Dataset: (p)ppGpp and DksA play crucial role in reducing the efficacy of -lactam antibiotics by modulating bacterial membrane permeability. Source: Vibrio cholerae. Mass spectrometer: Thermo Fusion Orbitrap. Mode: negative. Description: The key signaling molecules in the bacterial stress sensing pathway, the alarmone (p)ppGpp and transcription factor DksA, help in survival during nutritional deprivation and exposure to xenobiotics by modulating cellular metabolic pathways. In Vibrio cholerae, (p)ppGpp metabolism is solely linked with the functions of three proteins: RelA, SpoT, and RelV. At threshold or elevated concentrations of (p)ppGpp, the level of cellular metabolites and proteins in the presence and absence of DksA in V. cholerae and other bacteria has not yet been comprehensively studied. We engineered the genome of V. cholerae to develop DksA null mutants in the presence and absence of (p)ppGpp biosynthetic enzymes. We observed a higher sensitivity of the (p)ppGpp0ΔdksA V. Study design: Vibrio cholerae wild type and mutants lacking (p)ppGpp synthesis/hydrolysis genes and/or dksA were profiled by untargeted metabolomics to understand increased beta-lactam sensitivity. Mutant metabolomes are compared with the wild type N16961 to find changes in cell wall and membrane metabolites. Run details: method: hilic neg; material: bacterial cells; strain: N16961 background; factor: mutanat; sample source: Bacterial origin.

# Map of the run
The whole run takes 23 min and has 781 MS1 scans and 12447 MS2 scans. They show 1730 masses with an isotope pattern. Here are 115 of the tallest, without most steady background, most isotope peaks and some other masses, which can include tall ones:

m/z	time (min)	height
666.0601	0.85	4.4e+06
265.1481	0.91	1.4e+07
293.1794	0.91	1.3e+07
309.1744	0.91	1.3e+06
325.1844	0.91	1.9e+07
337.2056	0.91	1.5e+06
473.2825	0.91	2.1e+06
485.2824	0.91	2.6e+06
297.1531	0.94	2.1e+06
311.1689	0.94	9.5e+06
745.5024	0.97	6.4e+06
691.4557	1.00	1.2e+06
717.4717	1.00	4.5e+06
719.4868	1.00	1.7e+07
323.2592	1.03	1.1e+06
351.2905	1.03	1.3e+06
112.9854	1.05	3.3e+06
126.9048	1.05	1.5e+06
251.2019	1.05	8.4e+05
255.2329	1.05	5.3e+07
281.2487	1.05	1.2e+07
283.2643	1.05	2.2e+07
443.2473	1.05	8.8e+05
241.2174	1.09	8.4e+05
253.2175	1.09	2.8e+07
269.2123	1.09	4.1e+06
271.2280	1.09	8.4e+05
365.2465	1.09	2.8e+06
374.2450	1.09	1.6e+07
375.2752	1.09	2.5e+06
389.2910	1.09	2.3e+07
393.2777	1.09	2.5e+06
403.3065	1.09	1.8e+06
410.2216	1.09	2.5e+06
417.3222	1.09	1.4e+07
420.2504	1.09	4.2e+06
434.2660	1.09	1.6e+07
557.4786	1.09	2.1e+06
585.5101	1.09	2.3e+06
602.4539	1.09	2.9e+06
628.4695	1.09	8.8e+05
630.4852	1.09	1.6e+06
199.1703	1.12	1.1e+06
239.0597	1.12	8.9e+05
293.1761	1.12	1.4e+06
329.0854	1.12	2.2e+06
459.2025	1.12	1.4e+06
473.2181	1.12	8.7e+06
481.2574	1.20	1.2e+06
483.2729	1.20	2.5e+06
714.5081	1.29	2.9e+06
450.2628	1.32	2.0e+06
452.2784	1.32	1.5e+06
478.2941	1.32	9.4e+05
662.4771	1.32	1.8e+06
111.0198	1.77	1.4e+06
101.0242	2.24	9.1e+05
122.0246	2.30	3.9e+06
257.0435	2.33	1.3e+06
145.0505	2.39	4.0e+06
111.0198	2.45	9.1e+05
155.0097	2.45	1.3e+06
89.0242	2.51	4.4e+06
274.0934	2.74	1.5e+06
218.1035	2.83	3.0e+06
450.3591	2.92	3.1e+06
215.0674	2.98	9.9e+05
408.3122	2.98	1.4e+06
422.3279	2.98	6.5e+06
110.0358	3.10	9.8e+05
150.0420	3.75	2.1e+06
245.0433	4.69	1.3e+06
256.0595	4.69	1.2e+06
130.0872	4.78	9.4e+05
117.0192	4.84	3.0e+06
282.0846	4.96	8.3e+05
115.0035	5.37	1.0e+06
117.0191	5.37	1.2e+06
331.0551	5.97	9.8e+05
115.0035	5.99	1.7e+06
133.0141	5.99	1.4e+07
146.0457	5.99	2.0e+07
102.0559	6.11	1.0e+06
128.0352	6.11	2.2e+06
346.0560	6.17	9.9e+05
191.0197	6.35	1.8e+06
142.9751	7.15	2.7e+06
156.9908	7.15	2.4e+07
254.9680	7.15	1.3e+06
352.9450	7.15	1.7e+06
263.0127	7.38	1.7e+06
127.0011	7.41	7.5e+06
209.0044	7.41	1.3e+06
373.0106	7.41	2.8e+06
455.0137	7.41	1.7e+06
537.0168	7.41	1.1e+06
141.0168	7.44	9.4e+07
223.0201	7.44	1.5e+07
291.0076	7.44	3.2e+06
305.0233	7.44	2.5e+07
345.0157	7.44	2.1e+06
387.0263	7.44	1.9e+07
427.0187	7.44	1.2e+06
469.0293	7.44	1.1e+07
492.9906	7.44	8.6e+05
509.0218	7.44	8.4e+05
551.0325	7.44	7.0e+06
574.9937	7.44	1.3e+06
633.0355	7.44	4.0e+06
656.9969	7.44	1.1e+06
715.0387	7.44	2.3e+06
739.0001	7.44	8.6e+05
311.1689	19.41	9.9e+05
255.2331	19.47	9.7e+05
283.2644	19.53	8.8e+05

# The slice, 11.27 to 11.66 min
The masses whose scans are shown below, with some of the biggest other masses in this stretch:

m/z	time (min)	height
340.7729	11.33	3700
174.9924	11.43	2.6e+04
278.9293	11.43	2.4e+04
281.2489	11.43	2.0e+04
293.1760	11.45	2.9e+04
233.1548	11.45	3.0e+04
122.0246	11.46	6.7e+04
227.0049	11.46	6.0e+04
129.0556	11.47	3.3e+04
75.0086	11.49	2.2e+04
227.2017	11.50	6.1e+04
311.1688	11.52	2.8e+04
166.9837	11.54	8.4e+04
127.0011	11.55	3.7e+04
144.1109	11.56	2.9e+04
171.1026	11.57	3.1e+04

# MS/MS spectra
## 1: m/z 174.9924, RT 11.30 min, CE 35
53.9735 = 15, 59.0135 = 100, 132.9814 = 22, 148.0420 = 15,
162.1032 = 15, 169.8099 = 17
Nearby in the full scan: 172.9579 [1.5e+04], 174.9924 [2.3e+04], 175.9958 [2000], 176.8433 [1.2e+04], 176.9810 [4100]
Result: Losses from the precursor: C2H2O to 132.9814.

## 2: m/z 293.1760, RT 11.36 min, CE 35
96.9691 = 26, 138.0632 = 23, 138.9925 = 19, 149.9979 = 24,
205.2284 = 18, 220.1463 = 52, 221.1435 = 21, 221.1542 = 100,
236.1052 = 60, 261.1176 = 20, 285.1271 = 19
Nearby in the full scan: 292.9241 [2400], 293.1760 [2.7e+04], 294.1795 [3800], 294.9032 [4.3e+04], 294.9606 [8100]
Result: Ion formula C17H25O4-; adduct and structure open. A better scan would help confirm this.
Peaks:
- 236.1052 C13H16O4-•
- 221.1542 C14H21O2- (C3H4O2 lost)
- 220.1463 C14H20O2-•

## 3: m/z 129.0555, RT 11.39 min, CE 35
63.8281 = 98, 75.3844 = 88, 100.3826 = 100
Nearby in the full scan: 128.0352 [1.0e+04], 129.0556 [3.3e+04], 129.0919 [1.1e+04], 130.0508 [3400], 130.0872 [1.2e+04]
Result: Ion formula C6H9O3-; adduct and structure open. A better scan would help confirm this. Some main peaks are unassigned, so the spectrum may be mixed.

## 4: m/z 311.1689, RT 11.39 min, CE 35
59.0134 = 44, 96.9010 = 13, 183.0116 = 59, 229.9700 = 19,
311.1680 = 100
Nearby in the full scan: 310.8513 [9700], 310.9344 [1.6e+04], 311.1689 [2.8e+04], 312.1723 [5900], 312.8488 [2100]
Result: C17H27O3S-; most likely C17H28O3S as [M-H]-. No structure assigned. Likely class: Benzene and substituted derivatives. A better scan would help confirm this.
Candidates for C17H28O3S [M-H]-, with the chance of each:
- 4-undecan-3-ylbenzenesulfonic acid, CCCCCCCCC(CC)c1ccc(S(=O)(=O)O)cc1 (0.05)
- C11-LAS, CCCCCCC(CCCC)c1ccc(S(=O)(=O)O)cc1 (0.05)
- 4-undecan-4-ylbenzenesulfonic acid, CCCCCCCC(CCC)c1ccc(S(=O)(=O)O)cc1 (in silico) (0.03)
- 4-undecylbenzenesulfonic acid, CCCCCCCCCCCc1ccc(S(=O)(=O)O)cc1 (0.03)
- none of these (0.84)
Peaks:
- 311.1680 C17H27O3S- (precursor)
- 183.0116 C8H7O3S- (C9H20 lost)
- 59.0134 C2H3O2-

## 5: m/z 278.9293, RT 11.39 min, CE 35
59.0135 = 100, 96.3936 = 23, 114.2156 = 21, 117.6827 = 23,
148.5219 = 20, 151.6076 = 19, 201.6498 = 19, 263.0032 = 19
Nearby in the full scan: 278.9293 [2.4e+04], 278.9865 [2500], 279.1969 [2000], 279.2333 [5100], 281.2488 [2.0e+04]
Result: Probably not a sample metabolite as such: salt cluster ion, C4H6O8ClNaK-. A better scan would help confirm this.

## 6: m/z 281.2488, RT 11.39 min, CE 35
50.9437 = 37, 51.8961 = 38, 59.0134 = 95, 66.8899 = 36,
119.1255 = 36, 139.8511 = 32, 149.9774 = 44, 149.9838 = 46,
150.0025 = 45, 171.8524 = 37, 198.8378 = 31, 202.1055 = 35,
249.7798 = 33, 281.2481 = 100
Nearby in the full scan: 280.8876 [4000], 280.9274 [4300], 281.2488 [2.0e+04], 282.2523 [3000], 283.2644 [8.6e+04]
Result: Ion formula probably C18H33O2-. A better scan would help confirm this. Some main peaks are unassigned, so the spectrum may be mixed.

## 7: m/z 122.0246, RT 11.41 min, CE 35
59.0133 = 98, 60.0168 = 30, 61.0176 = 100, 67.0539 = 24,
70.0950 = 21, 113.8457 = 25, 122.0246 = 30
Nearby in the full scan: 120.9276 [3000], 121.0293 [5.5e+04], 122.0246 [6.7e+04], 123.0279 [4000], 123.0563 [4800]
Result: Ion formula C6H4NO2-; adduct and structure open. A better scan would help confirm this.

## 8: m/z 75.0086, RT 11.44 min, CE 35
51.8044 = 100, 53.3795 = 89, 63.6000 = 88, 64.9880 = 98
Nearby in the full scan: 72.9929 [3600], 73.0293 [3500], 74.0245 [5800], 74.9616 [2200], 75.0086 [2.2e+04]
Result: Ion formula C2H3O3-; adduct and structure open. Possibly formed in the source. Some main peaks are unassigned, so the spectrum may be mixed.

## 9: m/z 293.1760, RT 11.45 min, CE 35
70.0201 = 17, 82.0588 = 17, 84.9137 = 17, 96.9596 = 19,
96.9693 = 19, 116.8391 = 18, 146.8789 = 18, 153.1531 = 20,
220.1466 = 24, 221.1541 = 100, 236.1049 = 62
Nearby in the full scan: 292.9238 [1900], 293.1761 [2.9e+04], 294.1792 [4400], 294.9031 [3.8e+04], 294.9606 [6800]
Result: Ion formula C17H25O4-; adduct and structure open. A better scan would help confirm this.
Peaks:
- 236.1049 C13H16O4-•
- 221.1541 C14H21O2- (C3H4O2 lost)
- 220.1466 C14H20O2-•

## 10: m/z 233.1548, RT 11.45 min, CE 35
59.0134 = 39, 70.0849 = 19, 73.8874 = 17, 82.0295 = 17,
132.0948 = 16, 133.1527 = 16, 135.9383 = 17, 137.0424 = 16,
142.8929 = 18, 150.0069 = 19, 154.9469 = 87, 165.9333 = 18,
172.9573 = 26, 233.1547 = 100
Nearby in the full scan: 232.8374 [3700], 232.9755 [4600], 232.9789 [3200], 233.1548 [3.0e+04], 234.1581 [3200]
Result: Ion formula probably C15H21O2-. A better scan would help confirm this. Some main peaks are unassigned, so the spectrum may be mixed.

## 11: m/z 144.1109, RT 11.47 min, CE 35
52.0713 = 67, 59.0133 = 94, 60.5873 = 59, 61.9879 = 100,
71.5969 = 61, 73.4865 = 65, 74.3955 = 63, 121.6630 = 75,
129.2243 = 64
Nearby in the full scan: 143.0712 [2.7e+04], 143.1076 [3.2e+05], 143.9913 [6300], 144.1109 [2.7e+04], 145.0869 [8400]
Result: Ion formula probably C8H15O2-. The selected precursor is its M+1 isotope peak.

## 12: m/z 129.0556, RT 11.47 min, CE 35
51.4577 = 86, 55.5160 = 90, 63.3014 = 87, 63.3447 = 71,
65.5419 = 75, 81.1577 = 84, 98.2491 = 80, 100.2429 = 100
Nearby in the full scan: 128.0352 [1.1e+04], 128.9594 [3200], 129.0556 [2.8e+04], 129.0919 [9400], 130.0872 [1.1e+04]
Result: Ion formula probably C6H9O3-. A better scan would help confirm this. Some main peaks are unassigned, so the spectrum may be mixed.

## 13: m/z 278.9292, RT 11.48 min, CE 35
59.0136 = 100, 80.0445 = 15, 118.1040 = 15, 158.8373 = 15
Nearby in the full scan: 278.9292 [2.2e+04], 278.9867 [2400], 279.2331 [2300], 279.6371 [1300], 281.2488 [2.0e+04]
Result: Probably not a sample metabolite as such: salt cluster ion, C4H6O8ClNaK-. A better scan would help confirm this.

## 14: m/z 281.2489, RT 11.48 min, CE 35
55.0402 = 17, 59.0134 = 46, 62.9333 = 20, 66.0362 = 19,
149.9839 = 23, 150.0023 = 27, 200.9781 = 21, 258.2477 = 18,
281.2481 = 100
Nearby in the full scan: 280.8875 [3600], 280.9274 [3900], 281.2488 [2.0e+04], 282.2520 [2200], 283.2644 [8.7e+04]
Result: Ion formula probably C18H33O2-. A better scan would help confirm this.

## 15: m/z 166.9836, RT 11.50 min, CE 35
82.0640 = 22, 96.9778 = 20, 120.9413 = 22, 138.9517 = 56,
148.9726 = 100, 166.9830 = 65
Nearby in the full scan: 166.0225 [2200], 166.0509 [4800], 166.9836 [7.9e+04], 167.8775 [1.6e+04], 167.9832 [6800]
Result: Reads as inorganic or metal-containing ion.

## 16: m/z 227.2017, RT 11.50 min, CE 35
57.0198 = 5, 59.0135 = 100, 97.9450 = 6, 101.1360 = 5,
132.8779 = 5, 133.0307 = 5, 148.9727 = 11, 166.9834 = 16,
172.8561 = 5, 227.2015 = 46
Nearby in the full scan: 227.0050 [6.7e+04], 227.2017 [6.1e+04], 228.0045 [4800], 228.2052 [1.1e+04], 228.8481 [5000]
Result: C14H27O2-; most likely C14H28O2 as [M-H]-. No structure assigned. Likely class: Fatty Acyls.
Candidates for C14H28O2 [M-H]-, with the chance of each:
- Dodecyl acetate, CCCCCCCCCCCCOC(C)=O (0.11)
- Myristic acid, CCCCCCCCCCCCCC(=O)O (0.10)
- none of these (0.79)
Peaks:
- 227.2015 C14H27O2- (precursor)
- 59.0135 C2H3O2- (C12H24 lost)

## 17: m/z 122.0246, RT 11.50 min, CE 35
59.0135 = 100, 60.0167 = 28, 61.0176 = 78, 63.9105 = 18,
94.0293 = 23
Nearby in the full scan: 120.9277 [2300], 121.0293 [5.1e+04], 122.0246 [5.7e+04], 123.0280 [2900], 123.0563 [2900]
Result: C6H4NO2-; most likely C6H5NO2 as [M-H]-. No structure assigned.

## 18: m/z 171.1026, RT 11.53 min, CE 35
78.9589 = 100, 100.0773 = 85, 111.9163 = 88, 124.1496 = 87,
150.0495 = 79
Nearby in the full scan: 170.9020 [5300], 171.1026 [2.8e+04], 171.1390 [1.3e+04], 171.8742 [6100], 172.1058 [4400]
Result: Ion formula probably C9H15O3-. Some main peaks are unassigned, so the spectrum may be mixed.

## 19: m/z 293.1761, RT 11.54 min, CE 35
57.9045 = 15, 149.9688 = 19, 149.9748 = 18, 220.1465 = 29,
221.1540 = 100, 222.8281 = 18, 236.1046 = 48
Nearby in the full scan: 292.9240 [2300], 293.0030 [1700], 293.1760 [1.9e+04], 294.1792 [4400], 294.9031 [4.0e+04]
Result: Ion formula C17H25O4-; adduct and structure open.
Peaks:
- 236.1046 C13H16O4-•
- 221.1540 C14H21O2- (C3H4O2 lost)
- 220.1465 C14H20O2-•

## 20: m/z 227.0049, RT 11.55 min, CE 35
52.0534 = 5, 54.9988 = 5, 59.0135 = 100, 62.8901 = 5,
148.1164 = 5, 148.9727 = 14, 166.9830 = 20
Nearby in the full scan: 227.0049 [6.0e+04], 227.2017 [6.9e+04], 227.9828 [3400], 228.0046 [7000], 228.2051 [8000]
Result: Unknown. The spectrum may be mixed.

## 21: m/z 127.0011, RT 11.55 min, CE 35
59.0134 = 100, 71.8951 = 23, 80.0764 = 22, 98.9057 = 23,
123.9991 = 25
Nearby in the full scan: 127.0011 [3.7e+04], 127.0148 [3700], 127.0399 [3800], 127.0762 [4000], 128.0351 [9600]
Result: Ion formula probably C3H4NaO4-. This ion alone may not settle the call.
Peaks:
- 59.0134 C2H3O2- (CHNaO2 lost)

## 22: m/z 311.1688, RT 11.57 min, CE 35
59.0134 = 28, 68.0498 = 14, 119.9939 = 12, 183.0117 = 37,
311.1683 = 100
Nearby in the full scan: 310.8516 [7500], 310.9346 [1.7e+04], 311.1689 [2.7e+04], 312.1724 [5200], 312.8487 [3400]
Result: C17H27O3S-; most likely C17H28O3S as [M-H]-. No structure assigned. A better scan would help confirm this. The spectrum may be mixed.
Candidates for C17H28O3S [M-H]-, with the chance of each:
- 4-undecan-3-ylbenzenesulfonic acid, CCCCCCCCC(CC)c1ccc(S(=O)(=O)O)cc1 (0.05)
- C11-LAS, CCCCCCC(CCCC)c1ccc(S(=O)(=O)O)cc1 (0.05)
- 4-undecan-4-ylbenzenesulfonic acid, CCCCCCCC(CCC)c1ccc(S(=O)(=O)O)cc1 (in silico) (0.03)
- 4-undecylbenzenesulfonic acid, CCCCCCCCCCCc1ccc(S(=O)(=O)O)cc1 (0.03)
- none of these (0.84)
Peaks:
- 311.1683 C17H27O3S- (precursor)
- 183.0117 C8H7O3S- (C9H20 lost)
- 59.0134 C2H3O2-

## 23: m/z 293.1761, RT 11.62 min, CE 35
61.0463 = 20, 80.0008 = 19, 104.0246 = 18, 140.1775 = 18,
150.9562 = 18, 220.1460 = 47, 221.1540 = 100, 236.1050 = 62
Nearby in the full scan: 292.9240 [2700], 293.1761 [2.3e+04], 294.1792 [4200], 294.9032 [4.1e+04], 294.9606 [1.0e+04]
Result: Ion formula C17H25O4-; adduct and structure open.
Peaks:
- 236.1050 C13H16O4-•
- 221.1540 C14H21O2- (C3H4O2 lost)
- 220.1460 C14H20O2-•

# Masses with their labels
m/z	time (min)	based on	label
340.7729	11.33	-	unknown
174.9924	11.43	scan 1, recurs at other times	unknown (perhaps background, or a peak's tail)
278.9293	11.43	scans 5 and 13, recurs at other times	probably a salt cluster ion (perhaps background, or a peak's tail)
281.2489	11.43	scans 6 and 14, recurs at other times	tentatively C18H33O2- (the spectrum may be mixed) (perhaps background, or a peak's tail)
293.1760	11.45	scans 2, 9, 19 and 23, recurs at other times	probably C17H25O4- (perhaps background, or a peak's tail)
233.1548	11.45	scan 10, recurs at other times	tentatively C15H21O2- (the spectrum may be mixed) (perhaps background, or a peak's tail)
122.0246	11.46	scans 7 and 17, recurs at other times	probably C6H5NO2 [M-H]- (perhaps background, or a peak's tail)
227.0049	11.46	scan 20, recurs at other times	unknown (perhaps background, or a peak's tail)
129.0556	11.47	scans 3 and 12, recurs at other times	probably C6H9O3- (the spectrum may be mixed) (perhaps background, or a peak's tail)
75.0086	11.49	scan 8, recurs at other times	probably C2H3O3- (the spectrum may be mixed) (perhaps background, or a peak's tail)
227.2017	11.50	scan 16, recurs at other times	probably C14H28O2 [M-H]- (perhaps background, or a peak's tail)
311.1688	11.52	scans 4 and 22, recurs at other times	probably C17H28O3S [M-H]- (perhaps background, or a peak's tail)
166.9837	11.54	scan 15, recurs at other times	probably an inorganic or metal-containing ion (perhaps background, or a peak's tail)
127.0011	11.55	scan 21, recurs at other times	tentatively C3H4NaO4- (perhaps background, or a peak's tail)
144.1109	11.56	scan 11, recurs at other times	perhaps an isotope peak of C8H15O2- (perhaps background, or a peak's tail)
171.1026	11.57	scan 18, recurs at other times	tentatively C9H15O3- (the spectrum may be mixed) (perhaps background, or a peak's tail)